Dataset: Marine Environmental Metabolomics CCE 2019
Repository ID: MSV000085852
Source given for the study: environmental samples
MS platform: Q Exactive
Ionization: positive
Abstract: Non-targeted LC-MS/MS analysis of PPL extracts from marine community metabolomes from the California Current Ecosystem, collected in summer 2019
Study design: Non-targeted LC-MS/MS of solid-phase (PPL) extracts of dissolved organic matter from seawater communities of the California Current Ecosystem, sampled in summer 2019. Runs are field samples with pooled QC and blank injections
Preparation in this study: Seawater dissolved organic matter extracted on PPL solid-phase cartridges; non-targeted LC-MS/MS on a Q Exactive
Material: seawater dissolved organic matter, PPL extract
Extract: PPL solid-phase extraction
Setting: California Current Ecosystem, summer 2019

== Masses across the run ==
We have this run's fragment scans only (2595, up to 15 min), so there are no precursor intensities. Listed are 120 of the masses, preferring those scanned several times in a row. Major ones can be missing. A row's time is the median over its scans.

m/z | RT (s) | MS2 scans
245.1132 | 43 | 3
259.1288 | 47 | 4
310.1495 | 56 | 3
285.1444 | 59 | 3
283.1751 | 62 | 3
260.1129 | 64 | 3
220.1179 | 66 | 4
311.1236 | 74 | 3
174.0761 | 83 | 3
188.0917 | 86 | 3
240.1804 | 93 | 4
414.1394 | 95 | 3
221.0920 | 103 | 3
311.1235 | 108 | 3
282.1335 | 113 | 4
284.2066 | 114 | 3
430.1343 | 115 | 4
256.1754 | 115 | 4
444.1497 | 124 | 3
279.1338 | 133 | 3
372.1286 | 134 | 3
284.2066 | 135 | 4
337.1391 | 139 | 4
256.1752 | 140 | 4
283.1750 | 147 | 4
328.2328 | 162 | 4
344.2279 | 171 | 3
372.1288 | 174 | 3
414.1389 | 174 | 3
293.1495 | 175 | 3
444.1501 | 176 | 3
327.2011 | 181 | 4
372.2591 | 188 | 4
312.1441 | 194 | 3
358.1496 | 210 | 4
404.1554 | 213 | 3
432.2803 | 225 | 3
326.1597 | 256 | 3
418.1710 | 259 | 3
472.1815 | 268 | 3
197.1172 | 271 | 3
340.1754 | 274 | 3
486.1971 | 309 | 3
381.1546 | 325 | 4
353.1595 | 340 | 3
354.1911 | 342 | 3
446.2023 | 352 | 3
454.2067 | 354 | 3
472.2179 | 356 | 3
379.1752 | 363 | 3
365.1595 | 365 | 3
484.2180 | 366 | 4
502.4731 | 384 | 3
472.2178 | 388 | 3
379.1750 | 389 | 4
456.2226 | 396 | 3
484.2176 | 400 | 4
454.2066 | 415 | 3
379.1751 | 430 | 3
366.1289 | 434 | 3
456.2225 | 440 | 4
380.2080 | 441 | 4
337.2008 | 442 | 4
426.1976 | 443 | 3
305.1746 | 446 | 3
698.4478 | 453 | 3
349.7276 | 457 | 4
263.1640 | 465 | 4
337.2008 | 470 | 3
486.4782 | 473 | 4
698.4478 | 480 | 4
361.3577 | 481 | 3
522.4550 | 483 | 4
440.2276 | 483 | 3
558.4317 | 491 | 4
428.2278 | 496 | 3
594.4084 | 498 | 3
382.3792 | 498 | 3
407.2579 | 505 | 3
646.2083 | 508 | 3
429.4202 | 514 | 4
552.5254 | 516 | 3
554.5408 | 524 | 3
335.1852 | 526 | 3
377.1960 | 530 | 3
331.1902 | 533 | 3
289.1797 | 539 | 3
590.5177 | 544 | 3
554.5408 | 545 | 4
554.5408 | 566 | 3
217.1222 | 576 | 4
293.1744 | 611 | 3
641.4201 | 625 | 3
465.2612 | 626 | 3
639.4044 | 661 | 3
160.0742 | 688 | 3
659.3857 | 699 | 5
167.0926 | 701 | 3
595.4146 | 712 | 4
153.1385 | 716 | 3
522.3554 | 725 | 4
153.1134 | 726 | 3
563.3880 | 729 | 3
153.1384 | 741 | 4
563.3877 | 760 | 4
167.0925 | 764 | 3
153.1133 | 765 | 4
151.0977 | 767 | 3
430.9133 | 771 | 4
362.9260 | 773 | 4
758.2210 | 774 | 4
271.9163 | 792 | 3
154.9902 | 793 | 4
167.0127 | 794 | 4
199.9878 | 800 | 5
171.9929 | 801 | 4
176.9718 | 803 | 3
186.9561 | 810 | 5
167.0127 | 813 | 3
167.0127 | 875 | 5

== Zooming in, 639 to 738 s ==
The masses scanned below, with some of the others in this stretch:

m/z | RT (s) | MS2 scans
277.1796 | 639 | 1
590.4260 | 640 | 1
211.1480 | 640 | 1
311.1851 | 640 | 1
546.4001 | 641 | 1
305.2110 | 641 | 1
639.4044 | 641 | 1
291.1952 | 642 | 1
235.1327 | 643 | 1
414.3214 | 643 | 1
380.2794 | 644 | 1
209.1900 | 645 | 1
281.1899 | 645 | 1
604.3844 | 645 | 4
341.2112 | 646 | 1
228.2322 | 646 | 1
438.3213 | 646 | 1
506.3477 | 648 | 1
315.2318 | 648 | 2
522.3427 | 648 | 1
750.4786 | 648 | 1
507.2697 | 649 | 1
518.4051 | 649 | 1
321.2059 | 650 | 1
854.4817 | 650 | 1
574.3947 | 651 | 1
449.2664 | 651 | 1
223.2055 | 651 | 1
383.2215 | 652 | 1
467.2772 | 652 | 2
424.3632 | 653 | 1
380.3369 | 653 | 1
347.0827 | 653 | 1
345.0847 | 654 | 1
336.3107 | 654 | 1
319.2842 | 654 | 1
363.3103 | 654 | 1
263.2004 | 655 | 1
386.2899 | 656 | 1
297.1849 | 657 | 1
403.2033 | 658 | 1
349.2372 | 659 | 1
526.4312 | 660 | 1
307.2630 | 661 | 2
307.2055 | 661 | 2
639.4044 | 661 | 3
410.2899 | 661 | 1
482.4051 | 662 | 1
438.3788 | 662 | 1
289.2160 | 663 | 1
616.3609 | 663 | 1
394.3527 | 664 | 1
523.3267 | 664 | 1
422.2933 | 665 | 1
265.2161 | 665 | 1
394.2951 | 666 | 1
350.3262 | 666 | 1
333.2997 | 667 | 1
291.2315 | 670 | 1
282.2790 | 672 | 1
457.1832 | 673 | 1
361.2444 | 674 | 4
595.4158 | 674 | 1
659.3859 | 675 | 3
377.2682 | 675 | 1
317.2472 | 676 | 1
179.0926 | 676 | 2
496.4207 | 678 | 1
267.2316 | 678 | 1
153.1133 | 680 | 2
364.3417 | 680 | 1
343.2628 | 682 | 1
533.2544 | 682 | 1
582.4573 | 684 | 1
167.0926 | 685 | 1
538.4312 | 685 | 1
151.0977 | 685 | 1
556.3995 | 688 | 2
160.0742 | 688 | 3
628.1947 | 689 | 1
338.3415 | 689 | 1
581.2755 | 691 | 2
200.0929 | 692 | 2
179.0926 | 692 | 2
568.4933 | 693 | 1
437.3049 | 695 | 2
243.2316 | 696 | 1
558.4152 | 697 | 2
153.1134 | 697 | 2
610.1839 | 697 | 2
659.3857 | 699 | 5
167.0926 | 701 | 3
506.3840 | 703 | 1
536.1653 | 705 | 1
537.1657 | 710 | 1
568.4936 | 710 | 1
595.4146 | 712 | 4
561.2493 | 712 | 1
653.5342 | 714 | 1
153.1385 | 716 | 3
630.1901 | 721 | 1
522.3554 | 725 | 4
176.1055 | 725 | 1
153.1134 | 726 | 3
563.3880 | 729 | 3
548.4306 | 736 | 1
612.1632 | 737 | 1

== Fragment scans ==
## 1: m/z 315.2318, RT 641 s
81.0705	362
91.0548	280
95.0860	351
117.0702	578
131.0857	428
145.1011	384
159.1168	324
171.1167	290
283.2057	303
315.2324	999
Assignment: A weak lead: FA 20:5;O methyl ester, C21H32O3, [M+H-H2O]+. Estimated probability 0.82.
Peak assignments:
  m/z 315.2324 C21H31O2+ (precursor)
  m/z 283.2057 C20H27O+ (loss of CH4O)
  m/z 171.1167 C13H15+
  m/z 159.1168 C12H15+
  m/z 145.1011 C11H13+
  m/z 131.0857 C10H11+
  m/z 117.0702 C9H9+
  m/z 95.0860 C7H11+
  m/z 91.0548 C7H7+
  m/z 81.0705 C6H9+

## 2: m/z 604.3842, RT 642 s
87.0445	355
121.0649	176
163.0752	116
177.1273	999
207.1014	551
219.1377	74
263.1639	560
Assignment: [M+NH4]+ of C34H50O8, probably Cc1cc(CCC(=O)OCCOCCOCCOC(=O)CCc2cc(C)c(O)c(C(C)(C)C)c2)cc(C(C)(C)C)c1O. Estimated probability 0.85. Likely class: Benzene and substituted derivatives.
Ranked candidates for C34H50O8 [M+NH4]+:
  Cc1cc(CCC(=O)OCCOCCOCCOC(=O)CCc2cc(C)c(O)c(C(C)(C)C)c2)cc(C(C)(C)C)c1O (0.85)
  something else (0.15)
Peak assignments:
  m/z 263.1639 C16H23O3+ (*CCOC(=O)CCc1cc(C)c(O)c(C(C)(C)C)c1)
  m/z 219.1377 C14H19O2+ (*C(=O)CCc1cc(C)c(O)c(C(C)(C)C)c1)
  m/z 207.1014 C12H15O3+
  m/z 177.1273 C12H17O+ (*Cc1cc(C)c(O)c(C(C)(C)C)c1)
  m/z 163.0752 C10H11O2+
  m/z 121.0649 C8H9O+
  m/z 87.0445 C4H7O2+

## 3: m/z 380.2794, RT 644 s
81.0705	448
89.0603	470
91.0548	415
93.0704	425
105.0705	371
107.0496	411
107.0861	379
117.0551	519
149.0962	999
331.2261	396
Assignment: Ion C22H38NO4+, likely [M+NH4]+ of C22H34O4; structure open. Estimated probability 0.88.
Peak assignments:
  m/z 149.0962 C10H13O+
  m/z 117.0551 C5H9O3+
  m/z 107.0861 C8H11+
  m/z 107.0496 C7H7O+
  m/z 105.0705 C8H9+
  m/z 93.0704 C7H9+
  m/z 91.0548 C7H7+
  m/z 81.0705 C6H9+

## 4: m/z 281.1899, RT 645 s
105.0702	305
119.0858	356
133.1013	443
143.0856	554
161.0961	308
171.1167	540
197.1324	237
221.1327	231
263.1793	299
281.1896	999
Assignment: Composition C20H25O+; not identified further. Estimated probability 1.00.
Peak assignments:
  m/z 281.1896 C20H25O+ (precursor)
  m/z 263.1793 C20H23+ (loss of H2O)
  m/z 221.1327 C17H17+ (loss of C3H8O)
  m/z 197.1324 C15H17+ (loss of C5H8O)
  m/z 171.1167 C13H15+
  m/z 161.0961 C11H13O+
  m/z 143.0856 C11H11+
  m/z 133.1013 C10H13+
  m/z 119.0858 C9H11+
  m/z 105.0702 C8H9+

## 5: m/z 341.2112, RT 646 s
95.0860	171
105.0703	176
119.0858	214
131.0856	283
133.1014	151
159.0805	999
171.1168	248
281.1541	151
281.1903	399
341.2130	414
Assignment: Composition C22H29O3+; not identified further. Estimated probability 1.00.
Peak assignments:
  m/z 341.2130 C22H29O3+ (precursor)
  m/z 281.1903 C20H25O+ (loss of C2H4O2)
  m/z 281.1541 C19H21O2+ (loss of C3H8O)
  m/z 171.1168 C13H15+
  m/z 159.0805 C11H11O+
  m/z 133.1014 C10H13+
  m/z 131.0856 C10H11+
  m/z 119.0858 C9H11+
  m/z 105.0703 C8H9+
  m/z 95.0860 C7H11+

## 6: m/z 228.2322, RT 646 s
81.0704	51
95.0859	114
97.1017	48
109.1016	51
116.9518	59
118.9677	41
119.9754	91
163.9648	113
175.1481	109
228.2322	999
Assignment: Composition C14H30NO+; not identified further.

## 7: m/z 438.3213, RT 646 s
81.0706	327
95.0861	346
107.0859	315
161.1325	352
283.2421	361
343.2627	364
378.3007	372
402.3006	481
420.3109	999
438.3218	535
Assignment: Composition C25H44NO5+; not identified further. Estimated probability 0.99.
Peak assignments:
  m/z 438.3218 C25H44NO5+ (precursor)
  m/z 420.3109 C25H42NO4+ (loss of H2O)
  m/z 402.3006 C25H40NO3+ (loss of 2 H2O)
  m/z 378.3007 C23H40NO3+ (loss of C2H4O2)
  m/z 161.1325 C12H17+
  m/z 107.0859 C8H11+
  m/z 95.0861 C7H11+
  m/z 81.0706 C6H9+

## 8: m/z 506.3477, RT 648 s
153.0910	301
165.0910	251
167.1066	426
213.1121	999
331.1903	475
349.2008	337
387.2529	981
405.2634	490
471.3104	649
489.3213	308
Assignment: Ion C29H48NO6+, likely [M+NH4]+ of C29H44O6; structure open. Estimated probability 0.98.
Peak assignments:
  m/z 489.3213 C29H45O6+ (loss of NH3)
  m/z 471.3104 C29H43O5+ (loss of H2O + NH3)
  m/z 387.2529 C24H35O4+
  m/z 331.1903 C20H27O4+
  m/z 213.1121 C11H17O4+
  m/z 167.1066 C10H15O2+
  m/z 165.0910 C10H13O2+
  m/z 153.0910 C9H13O2+

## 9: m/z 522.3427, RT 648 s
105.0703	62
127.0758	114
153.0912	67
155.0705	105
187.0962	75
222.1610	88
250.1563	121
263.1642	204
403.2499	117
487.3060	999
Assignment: Ion C29H48NO7+, likely [M+NH4]+ of C29H44O7; structure open. Estimated probability 0.89.
Peak assignments:
  m/z 487.3060 C29H43O6+ (loss of H2O + NH3)
  m/z 403.2499 C24H35O5+
  m/z 263.1642 C16H23O3+
  m/z 250.1563 C15H22O3+•
  m/z 187.0962 C9H15O4+
  m/z 155.0705 C8H11O3+
  m/z 153.0912 C9H13O2+
  m/z 127.0758 C7H11O2+
  m/z 105.0703 C8H9+

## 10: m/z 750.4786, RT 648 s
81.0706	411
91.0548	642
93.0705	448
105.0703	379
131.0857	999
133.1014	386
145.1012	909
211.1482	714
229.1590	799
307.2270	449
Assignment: Ion formula probably C41H68NO11+. Estimated probability 0.62.
Peak assignments:
  m/z 307.2270 C19H31O3+
  m/z 229.1590 C16H21O+
  m/z 211.1482 C16H19+
  m/z 145.1012 C11H13+
  m/z 133.1014 C10H13+
  m/z 131.0857 C10H11+
  m/z 105.0703 C8H9+
  m/z 93.0705 C7H9+
  m/z 91.0548 C7H7+
  m/z 81.0706 C6H9+

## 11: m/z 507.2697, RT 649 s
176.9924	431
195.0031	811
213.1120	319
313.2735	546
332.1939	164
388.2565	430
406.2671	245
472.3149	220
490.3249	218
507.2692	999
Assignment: Composition C22H45NaO9P+; not identified further. A better scan would help confirm this.

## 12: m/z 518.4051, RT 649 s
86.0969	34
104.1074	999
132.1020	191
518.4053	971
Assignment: Tentatively LDGCC 18:0, CCCCCCCCCCCCCCCCCC(=O)OCC(O)COC(OCC[N+](C)(C)C)C(=O)[O-] or a related isomer (C28H55NO7, [M+H]+). Estimated probability 0.61.
Peak assignments:
  m/z 518.4053 C28H56NO7+ (precursor)
  m/z 132.1020 C6H14NO2+
  m/z 104.1074 C5H14NO+

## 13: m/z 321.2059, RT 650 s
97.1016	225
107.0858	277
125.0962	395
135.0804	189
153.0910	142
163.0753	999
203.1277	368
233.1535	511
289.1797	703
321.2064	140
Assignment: Ion C19H29O4+, likely [M+H]+ of C19H28O4; structure open. Estimated probability 0.98.
Peak assignments:
  m/z 321.2064 C19H29O4+ (precursor)
  m/z 289.1797 C18H25O3+ (loss of CH4O)
  m/z 233.1535 C15H21O2+ (loss of C4H8O2)
  m/z 203.1277 C10H19O4+
  m/z 163.0753 C10H11O2+
  m/z 153.0910 C9H13O2+
  m/z 135.0804 C9H11O+
  m/z 125.0962 C8H13O+
  m/z 107.0858 C8H11+
  m/z 97.1016 C7H13+

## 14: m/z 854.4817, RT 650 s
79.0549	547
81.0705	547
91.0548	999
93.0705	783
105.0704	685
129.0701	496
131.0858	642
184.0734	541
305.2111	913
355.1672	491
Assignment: By mass alone: 131.0858 C10H11+, 129.0701 C10H9+, 105.0704 C8H9+, 93.0705 C7H9+, 91.0548 C7H7+, 81.0705 C6H9+, 79.0549 C6H7+. Formula: undetermined. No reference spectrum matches.

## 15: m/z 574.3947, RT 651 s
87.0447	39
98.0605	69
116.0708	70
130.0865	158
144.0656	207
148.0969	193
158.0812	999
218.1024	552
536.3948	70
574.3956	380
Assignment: Formula candidates: C30H56NO9+, score 0.82. Under C30H56NO9+: assigned product ions: 218.1024 C9H16NO5+, 158.0812 C7H12NO3+. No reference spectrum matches.

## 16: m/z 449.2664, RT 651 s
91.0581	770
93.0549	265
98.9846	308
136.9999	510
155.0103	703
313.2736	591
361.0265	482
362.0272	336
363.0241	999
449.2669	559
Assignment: Ion formula probably C24H42KO5+. This ion alone may not settle the call. Estimated probability 0.65.
Peak assignments:
  m/z 449.2669 C24H42KO5+ (precursor)
  m/z 313.2736 C19H37O3+
  m/z 155.0103 C5H8KO3+
  m/z 136.9999 C5H6KO2+
  m/z 98.9846 C2H4KO2+
  m/z 93.0549 C3H9O3+

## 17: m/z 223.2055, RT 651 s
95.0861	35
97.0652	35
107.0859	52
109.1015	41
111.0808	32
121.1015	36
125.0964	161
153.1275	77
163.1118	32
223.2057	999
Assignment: Ion C15H27O+, likely [M+H]+ of C15H26O; structure open. Estimated probability 0.98.
Ranked candidates for C15H26O [M+H]+:
  3-heptyl-5,5-dimethylcyclohex-2-en-1-one, CCCCCCCC1=CC(=O)CC(C)(C)C1 (0.43)
  something else (0.57)
Peak assignments:
  m/z 223.2057 C15H27O+ (precursor)
  m/z 153.1275 C10H17O+ (loss of C5H10)
  m/z 125.0964 C8H13O+ (loss of C7H14)
  m/z 121.1015 C9H13+
  m/z 111.0808 C7H11O+
  m/z 109.1015 C8H13+
  m/z 107.0859 C8H11+
  m/z 97.0652 C6H9O+
  m/z 95.0861 C7H11+

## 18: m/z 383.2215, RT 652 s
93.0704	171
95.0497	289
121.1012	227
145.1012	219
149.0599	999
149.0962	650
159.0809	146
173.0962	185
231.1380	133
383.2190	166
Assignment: Composition C24H31O4+; not identified further. Estimated probability 0.94.
Peak assignments:
  m/z 383.2190 C24H31O4+ (precursor)
  m/z 231.1380 C15H19O2+
  m/z 173.0962 C12H13O+
  m/z 159.0809 C11H11O+
  m/z 149.0962 C10H13O+
  m/z 149.0599 C9H9O2+
  m/z 145.1012 C11H13+
  m/z 121.1012 C9H13+
  m/z 95.0497 C6H7O+
  m/z 93.0704 C7H9+

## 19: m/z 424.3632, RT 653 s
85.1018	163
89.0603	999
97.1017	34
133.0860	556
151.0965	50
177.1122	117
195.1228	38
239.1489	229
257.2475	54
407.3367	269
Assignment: [M+NH4]+ of C22H46O6; probably Laureth-5, CCCCCCCCCCCCOCCOCCOCCOCCOCCO or a near isomer. Estimated probability 0.82. Likely class: Organooxygen compounds.
Peak assignments:
  m/z 407.3367 C22H47O6+ (loss of NH3)
  m/z 239.1489 C10H23O6+
  m/z 151.0965 C6H15O4+
  m/z 85.1018 C6H13+

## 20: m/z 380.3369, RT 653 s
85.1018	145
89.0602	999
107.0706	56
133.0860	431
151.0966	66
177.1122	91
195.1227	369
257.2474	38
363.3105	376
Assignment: [M+NH4]+ of C20H42O5; probably 3,6,9,12-Tetraoxatetracosan-1-ol, CCCCCCCCCCCCOCCOCCOCCOCCO or a near isomer. Estimated probability 0.83. Likely class: Organooxygen compounds.
Peak assignments:
  m/z 363.3105 C20H43O5+ (loss of NH3)
  m/z 195.1227 C8H19O5+
  m/z 151.0966 C6H15O4+
  m/z 107.0706 C4H11O3+
  m/z 85.1018 C6H13+

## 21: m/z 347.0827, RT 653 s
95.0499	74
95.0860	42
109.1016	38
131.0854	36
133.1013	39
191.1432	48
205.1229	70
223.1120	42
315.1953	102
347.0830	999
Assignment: By mass alone: 133.1013 C10H13+, 109.1016 C8H13+, 95.0860 C7H11+, 95.0499 C6H7O+. Formula: undetermined. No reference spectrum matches.

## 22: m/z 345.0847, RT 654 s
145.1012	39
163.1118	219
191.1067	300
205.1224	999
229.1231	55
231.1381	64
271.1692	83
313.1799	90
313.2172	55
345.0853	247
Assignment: By mass alone: 163.1118 C11H15O+. Formula candidates: C14H18ClN2O6+, score 0.22. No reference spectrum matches.

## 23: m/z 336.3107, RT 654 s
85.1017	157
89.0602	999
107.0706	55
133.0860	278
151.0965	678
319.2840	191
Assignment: [M+NH4]+ of C18H38O4; probably Triethylene Glycol Monododecyl Ether, CCCCCCCCCCCCOCCOCCOCCO or a near isomer. Estimated probability 0.72. Likely class: Organooxygen compounds.
Peak assignments:
  m/z 151.0965 C6H15O4+
  m/z 107.0706 C4H11O3+
  m/z 85.1017 C6H13+

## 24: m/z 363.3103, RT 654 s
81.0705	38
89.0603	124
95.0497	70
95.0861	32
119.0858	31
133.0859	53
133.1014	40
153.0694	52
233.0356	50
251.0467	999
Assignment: Comes out with scan 20, and together they fit one molecule, C20H42O5, as [M+NH4]+ there and [M+H]+ here. That would make the ion C20H43O5+.

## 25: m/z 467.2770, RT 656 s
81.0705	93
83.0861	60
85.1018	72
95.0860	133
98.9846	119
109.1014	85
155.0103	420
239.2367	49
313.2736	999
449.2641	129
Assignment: Ion formula probably C22H44O8P+. Estimated probability 0.68.
Peak assignments:
  m/z 313.2736 C19H37O3+
  m/z 239.2367 C16H31O+
  m/z 155.0103 C3H8O5P+
  m/z 109.1014 C8H13+
  m/z 98.9846 H4O4P+
  m/z 95.0860 C7H11+
  m/z 85.1018 C6H13+
  m/z 83.0861 C6H11+
  m/z 81.0705 C6H9+

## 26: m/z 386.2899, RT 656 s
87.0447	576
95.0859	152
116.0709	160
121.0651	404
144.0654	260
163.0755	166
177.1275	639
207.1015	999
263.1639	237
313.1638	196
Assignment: Ion formula probably C21H40NO5+. Estimated probability 0.51.
Peak assignments:
  m/z 207.1015 C12H15O3+
  m/z 177.1275 C12H17O+
  m/z 163.0755 C10H11O2+
  m/z 144.0654 C6H10NO3+
  m/z 121.0651 C8H9O+
  m/z 116.0709 C5H10NO2+
  m/z 95.0859 C7H11+
  m/z 87.0447 C4H7O2+

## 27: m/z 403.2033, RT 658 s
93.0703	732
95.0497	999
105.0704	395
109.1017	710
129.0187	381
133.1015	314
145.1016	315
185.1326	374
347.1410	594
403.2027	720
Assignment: Losses from the precursor: C4H8 to 347.1410. Formula candidates: C23H32O4P+, score 0.74. Top candidate: [M+H]+ of C23H31O4P. Under C23H32O4P+: peaks explained: 347.1410 C19H24O4P+, 185.1326 C14H17+, 145.1016 C11H13+, 133.1015 C10H13+, 109.1017 C8H13+, 105.0704 C8H9+, 95.0497 C6H7O+, 93.0703 C7H9+. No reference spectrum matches.

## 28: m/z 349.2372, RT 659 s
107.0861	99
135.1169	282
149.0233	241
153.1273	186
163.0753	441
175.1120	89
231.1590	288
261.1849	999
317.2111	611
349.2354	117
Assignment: Ion C21H33O4+, likely [M+H]+ of C21H32O4; structure open. Estimated probability 0.88.
Peak assignments:
  m/z 349.2354 C21H33O4+ (precursor)
  m/z 317.2111 C20H29O3+ (loss of CH4O)
  m/z 261.1849 C17H25O2+ (loss of C4H8O2)
  m/z 231.1590 C12H23O4+
  m/z 175.1120 C12H15O+
  m/z 163.0753 C10H11O2+
  m/z 153.1273 C10H17O+
  m/z 149.0233 C8H5O3+
  m/z 135.1169 C10H15+
  m/z 107.0861 C8H11+

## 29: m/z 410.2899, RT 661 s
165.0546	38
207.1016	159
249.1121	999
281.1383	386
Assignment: Ion formula probably C23H40NO5+. A better scan would help confirm this. Some main peaks are unassigned, so the spectrum may be mixed.

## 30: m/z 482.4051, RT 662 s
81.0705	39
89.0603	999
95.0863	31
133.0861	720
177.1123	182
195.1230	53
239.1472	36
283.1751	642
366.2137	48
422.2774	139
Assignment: Ion C25H56NO7+, likely [M+NH4]+ of C25H52O7; structure open. Estimated probability 0.87. Likely class: Organooxygen compounds.
Ranked candidates for C25H52O7 [M+NH4]+:
  CCCCCCCCCCCCCOCCOCCOCCOCCOCCOCCO (0.27)
  CCCCCCCCCCCC(C)OCCOCCOCCOCCOCCOCCO (in silico) (0.08)
  something else (0.65)
Peak assignments:
  m/z 283.1751 C12H27O7+
  m/z 195.1230 C8H19O5+

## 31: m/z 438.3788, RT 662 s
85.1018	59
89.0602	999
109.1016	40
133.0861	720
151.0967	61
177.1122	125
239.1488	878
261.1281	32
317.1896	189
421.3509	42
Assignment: Ion C23H52NO6+, likely [M+NH4]+ of C23H48O6; structure open. Estimated probability 0.87. Likely class: Organooxygen compounds.
Ranked candidates for C23H48O6 [M+NH4]+:
  2-[2-[2-[2-(2-tridecoxyethoxy)ethoxy]ethoxy]ethoxy]ethanol, CCCCCCCCCCCCCOCCOCCOCCOCCOCCO (0.20)
  CCCCCCCCCCCC(C)OCCOCCOCCOCCOCCO (in silico) (0.11)
  something else (0.69)
Peak assignments:
  m/z 239.1488 C10H23O6+
  m/z 151.0967 C6H15O4+
  m/z 85.1018 C6H13+

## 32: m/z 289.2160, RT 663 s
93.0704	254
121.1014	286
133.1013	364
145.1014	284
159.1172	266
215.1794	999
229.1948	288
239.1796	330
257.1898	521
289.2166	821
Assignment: Composition C19H29O2+; not identified further. Estimated probability 1.00.
Peak assignments:
  m/z 289.2166 C19H29O2+ (precursor)
  m/z 257.1898 C18H25O+ (loss of CH4O)
  m/z 239.1796 C18H23+
  m/z 229.1948 C17H25+ (loss of C2H4O2)
  m/z 215.1794 C16H23+ (loss of C3H6O2)
  m/z 159.1172 C12H15+
  m/z 145.1014 C11H13+
  m/z 133.1013 C10H13+
  m/z 121.1014 C9H13+
  m/z 93.0704 C7H9+

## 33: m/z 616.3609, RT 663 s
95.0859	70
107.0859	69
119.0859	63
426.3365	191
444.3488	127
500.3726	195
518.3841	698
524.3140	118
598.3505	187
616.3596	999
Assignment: Formula candidates: C31H55NO9P+, score 0.89. Top candidate: [M+H]+ of C31H54NO9P. Under C31H55NO9P+: assigned ions: 598.3505 C31H53NO8P+, 524.3140 C28H47NO6P+, 518.3841 C31H52NO5+, 444.3488 C28H46NO3+, 119.0859 C9H11+, 107.0859 C8H11+, 95.0859 C7H11+. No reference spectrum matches.

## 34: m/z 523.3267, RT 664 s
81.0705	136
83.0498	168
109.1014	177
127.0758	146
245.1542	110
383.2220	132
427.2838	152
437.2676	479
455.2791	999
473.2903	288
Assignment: Ion C29H47O8+, likely [M+H]+ of C29H46O8; structure open. Estimated probability 0.86.
Peak assignments:
  m/z 473.2903 C28H41O6+
  m/z 455.2791 C28H39O5+
  m/z 245.1542 C16H21O2+
  m/z 127.0758 C7H11O2+
  m/z 109.1014 C8H13+
  m/z 83.0498 C5H7O+
  m/z 81.0705 C6H9+

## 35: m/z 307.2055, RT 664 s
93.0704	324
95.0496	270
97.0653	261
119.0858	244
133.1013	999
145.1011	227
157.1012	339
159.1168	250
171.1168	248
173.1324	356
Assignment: Composition C22H27O+; not identified further. Estimated probability 0.99.
Peak assignments:
  m/z 173.1324 C13H17+
  m/z 171.1168 C13H15+
  m/z 159.1168 C12H15+
  m/z 157.1012 C12H13+
  m/z 145.1011 C11H13+
  m/z 133.1013 C10H13+
  m/z 119.0858 C9H11+
  m/z 97.0653 C6H9O+
  m/z 95.0496 C6H7O+
  m/z 93.0704 C7H9+

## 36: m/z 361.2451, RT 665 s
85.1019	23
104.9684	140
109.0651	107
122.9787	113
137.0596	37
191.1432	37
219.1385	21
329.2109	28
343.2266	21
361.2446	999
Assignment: By mass alone: 109.0651 C7H9O+, 85.1019 C6H13+. Formula: undetermined. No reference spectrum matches.

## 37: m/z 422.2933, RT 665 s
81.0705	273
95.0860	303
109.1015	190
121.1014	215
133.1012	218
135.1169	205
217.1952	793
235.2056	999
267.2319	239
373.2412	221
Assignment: Ion C21H44NO5S+, likely [M+NH4]+ of C21H40O5S; structure open. Estimated probability 0.85.
Peak assignments:
  m/z 373.2412 C20H37O4S+
  m/z 267.2319 C17H31O2+
  m/z 217.1952 C16H25+
  m/z 135.1169 C10H15+
  m/z 133.1012 C10H13+
  m/z 121.1014 C9H13+
  m/z 109.1015 C8H13+
  m/z 95.0860 C7H11+
  m/z 81.0705 C6H9+

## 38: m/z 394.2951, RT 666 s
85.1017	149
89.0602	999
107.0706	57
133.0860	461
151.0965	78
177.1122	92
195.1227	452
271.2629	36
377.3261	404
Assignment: Ion formula probably C23H40NO4+. This ion alone may not settle the call. Estimated probability 0.66.
Peak assignments:
  m/z 151.0965 C6H15O4+
  m/z 107.0706 C4H11O3+
  m/z 85.1017 C6H13+

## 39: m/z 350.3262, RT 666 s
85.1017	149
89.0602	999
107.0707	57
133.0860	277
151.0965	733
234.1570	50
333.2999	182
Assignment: Tentatively 2-[2-(2-tridecoxyethoxy)ethoxy]ethanol, CCCCCCCCCCCCCOCCOCCOCCO or a related isomer (C19H40O4, [M+NH4]+). Estimated probability 0.56. Likely class: Organooxygen compounds.
Peak assignments:
  m/z 333.2999 C19H41O4+ (loss of NH3)
  m/z 151.0965 C6H15O4+
  m/z 107.0707 C4H11O3+
  m/z 85.1017 C6H13+

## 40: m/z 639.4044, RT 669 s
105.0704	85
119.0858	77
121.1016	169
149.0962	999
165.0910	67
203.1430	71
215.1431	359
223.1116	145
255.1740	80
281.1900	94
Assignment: Ion formula probably C42H55O5+. Estimated probability 0.58.
Peak assignments:
  m/z 281.1900 C20H25O+
  m/z 223.1116 C16H15O+
  m/z 215.1431 C15H19O+
  m/z 203.1430 C14H19O+
  m/z 165.0910 C10H13O2+
  m/z 149.0962 C10H13O+
  m/z 121.1016 C9H13+
  m/z 119.0858 C9H11+
  m/z 105.0704 C8H9+

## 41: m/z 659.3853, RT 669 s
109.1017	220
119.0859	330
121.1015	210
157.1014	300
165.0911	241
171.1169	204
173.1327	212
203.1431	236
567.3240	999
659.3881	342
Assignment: By mass alone: 173.1327 C13H17+, 171.1169 C13H15+, 157.1014 C12H13+, 121.1015 C9H13+, 119.0859 C9H11+, 109.1017 C8H13+. Formula candidates: C41H56O5P+, score 0.23. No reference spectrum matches.

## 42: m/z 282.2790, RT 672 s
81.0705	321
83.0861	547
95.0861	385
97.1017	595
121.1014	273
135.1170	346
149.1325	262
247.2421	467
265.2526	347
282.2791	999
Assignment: A weak lead: FA 18:1 amide, C18H35NO, [M+H]+. Estimated probability 0.52.
Peak assignments:
  m/z 282.2791 C18H36NO+ (precursor)
  m/z 265.2526 C18H33O+ (loss of NH3)
  m/z 247.2421 C18H31+ (loss of H2O + NH3)
  m/z 149.1325 C11H17+
  m/z 135.1170 C10H15+
  m/z 121.1014 C9H13+
  m/z 97.1017 C7H13+
  m/z 95.0861 C7H11+
  m/z 83.0861 C6H11+
  m/z 81.0705 C6H9+

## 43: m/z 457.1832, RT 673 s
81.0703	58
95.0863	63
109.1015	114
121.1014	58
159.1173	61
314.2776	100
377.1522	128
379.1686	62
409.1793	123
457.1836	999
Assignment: By mass alone: 159.1173 C12H15+, 121.1014 C9H13+, 109.1015 C8H13+, 81.0703 C6H9+. Formula: undetermined. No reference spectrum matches.

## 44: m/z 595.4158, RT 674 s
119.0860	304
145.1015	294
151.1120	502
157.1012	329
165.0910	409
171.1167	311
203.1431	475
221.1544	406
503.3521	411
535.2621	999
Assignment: By mass alone: 157.1012 C12H13+, 151.1120 C10H15O+, 145.1015 C11H13+, 119.0860 C9H11+. Formula: undetermined. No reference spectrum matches.

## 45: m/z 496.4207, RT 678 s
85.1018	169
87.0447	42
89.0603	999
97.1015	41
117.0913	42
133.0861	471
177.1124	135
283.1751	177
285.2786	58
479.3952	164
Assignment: Tentatively 3,6,9,12,15,18-Hexaoxadotriacontan-1-ol, CCCCCCCCCCCCCCOCCOCCOCCOCCOCCOCCO or a related isomer (C26H54O7, [M+NH4]+). Estimated probability 0.59. Likely class: Organooxygen compounds.
Peak assignments:
  m/z 479.3952 C26H55O7+ (loss of NH3)
  m/z 283.1751 C12H27O7+
  m/z 117.0913 C6H13O2+
  m/z 97.1015 C7H13+
  m/z 87.0447 C4H7O2+
  m/z 85.1018 C6H13+

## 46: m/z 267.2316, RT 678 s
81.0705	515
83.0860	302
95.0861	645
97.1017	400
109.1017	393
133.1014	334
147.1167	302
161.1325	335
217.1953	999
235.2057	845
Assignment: Composition C17H31O2+; not identified further. Estimated probability 1.00.
Peak assignments:
  m/z 235.2057 C16H27O+ (loss of CH4O)
  m/z 217.1953 C16H25+
  m/z 133.1014 C10H13+
  m/z 109.1017 C8H13+
  m/z 97.1017 C7H13+
  m/z 95.0861 C7H11+
  m/z 83.0860 C6H11+
  m/z 81.0705 C6H9+

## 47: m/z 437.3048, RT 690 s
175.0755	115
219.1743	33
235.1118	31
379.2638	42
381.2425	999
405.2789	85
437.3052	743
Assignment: Composition C29H41O3+; not identified further. Estimated probability 1.00.
Peak assignments:
  m/z 437.3052 C29H41O3+ (precursor)
  m/z 405.2789 C28H37O2+ (loss of CH4O)
  m/z 381.2425 C25H33O3+ (loss of C4H8)
  m/z 379.2638 C26H35O2+ (loss of C3H6O)
  m/z 175.0755 C11H11O2+

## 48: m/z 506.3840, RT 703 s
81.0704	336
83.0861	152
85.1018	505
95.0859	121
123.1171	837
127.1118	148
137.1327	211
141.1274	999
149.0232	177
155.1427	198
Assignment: Composition C30H52NO5+; not identified further. Estimated probability 0.95.
Peak assignments:
  m/z 155.1427 C10H19O+
  m/z 149.0232 C8H5O3+
  m/z 141.1274 C9H17O+
  m/z 137.1327 C10H17+
  m/z 127.1118 C8H15O+
  m/z 123.1171 C9H15+
  m/z 95.0859 C7H11+
  m/z 85.1018 C6H13+
  m/z 83.0861 C6H11+
  m/z 81.0704 C6H9+

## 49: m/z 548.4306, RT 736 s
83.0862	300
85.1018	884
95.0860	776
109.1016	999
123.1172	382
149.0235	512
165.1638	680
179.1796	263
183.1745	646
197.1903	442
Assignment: Composition C33H58NO5+; not identified further. Estimated probability 0.91.
Peak assignments:
  m/z 197.1903 C13H25O+
  m/z 183.1745 C12H23O+
  m/z 179.1796 C13H23+
  m/z 165.1638 C12H21+
  m/z 149.0235 C8H5O3+
  m/z 123.1172 C9H15+
  m/z 109.1016 C8H13+
  m/z 95.0860 C7H11+
  m/z 85.1018 C6H13+
  m/z 83.0862 C6H11+

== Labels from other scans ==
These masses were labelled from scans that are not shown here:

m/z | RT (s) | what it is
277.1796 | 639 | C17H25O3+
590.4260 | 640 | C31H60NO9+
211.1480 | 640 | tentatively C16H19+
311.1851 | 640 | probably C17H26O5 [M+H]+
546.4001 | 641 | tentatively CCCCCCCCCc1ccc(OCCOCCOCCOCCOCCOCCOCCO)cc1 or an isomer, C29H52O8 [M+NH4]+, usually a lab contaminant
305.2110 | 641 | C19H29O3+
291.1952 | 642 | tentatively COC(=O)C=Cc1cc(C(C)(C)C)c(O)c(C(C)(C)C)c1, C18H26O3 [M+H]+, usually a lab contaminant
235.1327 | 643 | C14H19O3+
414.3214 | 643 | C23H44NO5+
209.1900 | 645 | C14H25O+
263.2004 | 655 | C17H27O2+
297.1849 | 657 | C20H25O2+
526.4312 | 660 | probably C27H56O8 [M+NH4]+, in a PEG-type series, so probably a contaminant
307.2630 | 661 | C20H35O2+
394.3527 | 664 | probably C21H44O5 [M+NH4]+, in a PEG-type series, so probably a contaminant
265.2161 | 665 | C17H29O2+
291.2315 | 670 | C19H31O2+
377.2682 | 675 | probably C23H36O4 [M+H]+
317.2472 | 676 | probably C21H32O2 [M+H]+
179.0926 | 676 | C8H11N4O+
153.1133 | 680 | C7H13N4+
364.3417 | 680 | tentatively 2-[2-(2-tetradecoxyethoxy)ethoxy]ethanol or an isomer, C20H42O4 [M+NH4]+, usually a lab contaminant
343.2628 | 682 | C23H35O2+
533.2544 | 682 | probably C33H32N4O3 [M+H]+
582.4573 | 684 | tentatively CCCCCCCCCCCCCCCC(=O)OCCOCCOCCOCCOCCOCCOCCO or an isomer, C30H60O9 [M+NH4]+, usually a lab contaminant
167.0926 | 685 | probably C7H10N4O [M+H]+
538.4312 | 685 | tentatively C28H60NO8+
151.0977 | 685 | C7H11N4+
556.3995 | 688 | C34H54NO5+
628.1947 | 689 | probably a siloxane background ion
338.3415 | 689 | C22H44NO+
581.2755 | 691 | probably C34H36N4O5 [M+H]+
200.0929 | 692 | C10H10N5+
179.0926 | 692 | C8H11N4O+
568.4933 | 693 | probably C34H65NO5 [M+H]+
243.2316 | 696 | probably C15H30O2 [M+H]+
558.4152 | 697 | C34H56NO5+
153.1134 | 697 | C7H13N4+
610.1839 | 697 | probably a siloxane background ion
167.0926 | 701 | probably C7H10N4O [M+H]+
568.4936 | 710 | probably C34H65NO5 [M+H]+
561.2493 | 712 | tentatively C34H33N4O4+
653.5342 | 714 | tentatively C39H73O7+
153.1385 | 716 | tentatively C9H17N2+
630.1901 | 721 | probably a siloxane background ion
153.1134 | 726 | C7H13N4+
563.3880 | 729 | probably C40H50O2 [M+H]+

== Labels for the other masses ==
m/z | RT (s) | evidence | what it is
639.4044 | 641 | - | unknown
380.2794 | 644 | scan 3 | probably C22H34O4 [M+NH4]+
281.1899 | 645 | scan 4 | C20H25O+
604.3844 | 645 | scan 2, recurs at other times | likely Cc1cc(CCC(=O)OCCOCCOCCOC(=O)CCc2cc(C)c(O)c(C(C)(C)C)c2)cc(C(C)(C)C)c1O, C34H50O8 [M+NH4]+, usually a lab contaminant (perhaps background, or a peak's tail)
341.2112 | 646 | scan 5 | C22H29O3+
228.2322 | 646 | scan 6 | probably C14H30NO+
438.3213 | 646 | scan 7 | C25H44NO5+
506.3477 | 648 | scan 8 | probably C29H44O6 [M+NH4]+
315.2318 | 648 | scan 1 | tentatively FA 20:5;O methyl ester, C21H32O3 [M+H-H2O]+
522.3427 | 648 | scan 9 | probably C29H44O7 [M+NH4]+
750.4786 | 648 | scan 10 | tentatively C41H68NO11+
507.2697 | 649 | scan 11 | probably C22H45NaO9P+
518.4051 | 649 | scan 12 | tentatively LDGCC 18:0 or an isomer, C28H55NO7 [M+H]+
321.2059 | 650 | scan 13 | probably C19H28O4 [M+H]+
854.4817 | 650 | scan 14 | unknown
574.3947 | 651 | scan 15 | unknown
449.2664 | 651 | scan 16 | tentatively C24H42KO5+
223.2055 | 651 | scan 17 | probably C15H26O [M+H]+
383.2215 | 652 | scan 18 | C24H31O4+
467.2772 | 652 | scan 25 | tentatively C22H44O8P+
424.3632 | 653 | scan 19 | likely Laureth-5 or an isomer, C22H46O6 [M+NH4]+, usually a lab contaminant
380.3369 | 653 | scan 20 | likely 3,6,9,12-Tetraoxatetracosan-1-ol or an isomer, C20H42O5 [M+NH4]+, usually a lab contaminant
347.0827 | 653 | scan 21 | unknown
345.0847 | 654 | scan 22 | unknown
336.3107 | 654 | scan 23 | likely Triethylene Glycol Monododecyl Ether or an isomer, C18H38O4 [M+NH4]+, usually a lab contaminant
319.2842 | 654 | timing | probably [M+H]+ of the molecule that gives 336.3107 (likely Triethylene Glycol Monododecyl Ether or an isomer), usually a lab contaminant
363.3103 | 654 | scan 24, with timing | probably [M+H]+ of the molecule that gives 380.3369 (likely 3,6,9,12-Tetraoxatetracosan-1-ol or an isomer), usually a lab contaminant
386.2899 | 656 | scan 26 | tentatively C21H40NO5+
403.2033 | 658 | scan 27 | unknown
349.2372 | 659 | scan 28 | probably C21H32O4 [M+H]+
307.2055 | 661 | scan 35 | C22H27O+
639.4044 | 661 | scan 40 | tentatively C42H55O5+
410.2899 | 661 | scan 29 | tentatively C23H40NO5+ (the spectrum may be mixed)
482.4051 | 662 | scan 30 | probably C25H52O7 [M+NH4]+, in a PEG-type series, so probably a contaminant
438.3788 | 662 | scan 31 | probably C23H48O6 [M+NH4]+, in a PEG-type series, so probably a contaminant
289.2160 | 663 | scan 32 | C19H29O2+
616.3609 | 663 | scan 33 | unknown
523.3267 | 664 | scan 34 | probably C29H46O8 [M+H]+
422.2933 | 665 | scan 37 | probably C21H40O5S [M+NH4]+
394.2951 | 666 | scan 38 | tentatively C23H40NO4+
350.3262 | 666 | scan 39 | tentatively 2-[2-(2-tridecoxyethoxy)ethoxy]ethanol or an isomer, C19H40O4 [M+NH4]+, usually a lab contaminant
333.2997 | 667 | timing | probably [M+H]+ of the molecule that gives 350.3262 (tentatively 2-[2-(2-tridecoxyethoxy)ethoxy]ethanol or an isomer), usually a lab contaminant
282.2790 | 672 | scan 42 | tentatively FA 18:1 amide, C18H35NO [M+H]+, usually a lab contaminant
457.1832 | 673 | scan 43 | unknown
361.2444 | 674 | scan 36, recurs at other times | unknown (perhaps background, or a peak's tail)
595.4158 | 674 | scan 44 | unknown
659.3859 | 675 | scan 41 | unknown
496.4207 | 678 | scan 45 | tentatively 3,6,9,12,15,18-Hexaoxadotriacontan-1-ol or an isomer, C26H54O7 [M+NH4]+, usually a lab contaminant
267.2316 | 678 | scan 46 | C17H31O2+
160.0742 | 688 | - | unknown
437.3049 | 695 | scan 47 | C29H41O3+
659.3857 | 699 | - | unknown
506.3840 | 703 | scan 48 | C30H52NO5+
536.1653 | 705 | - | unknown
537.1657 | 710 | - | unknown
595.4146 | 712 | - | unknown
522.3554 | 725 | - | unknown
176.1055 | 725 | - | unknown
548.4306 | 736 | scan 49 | C33H58NO5+
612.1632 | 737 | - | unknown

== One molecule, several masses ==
- At 653 s, 2 masses probably come from one molecule, likely 3,6,9,12-Tetraoxatetracosan-1-ol or an isomer (C20H42O5), usually a lab contaminant: 380.3369 [M+NH4]+ and 363.3103 [M+H]+.
- At 654 s, 2 masses probably come from one molecule, likely Triethylene Glycol Monododecyl Ether or an isomer (C18H38O4), usually a lab contaminant: 336.3107 [M+NH4]+ and 319.2842 [M+H]+.
- At 666 s, 2 masses probably come from one molecule, tentatively 2-[2-(2-tridecoxyethoxy)ethoxy]ethanol or an isomer (C19H40O4), usually a lab contaminant: 350.3262 [M+NH4]+ and 333.2997 [M+H]+.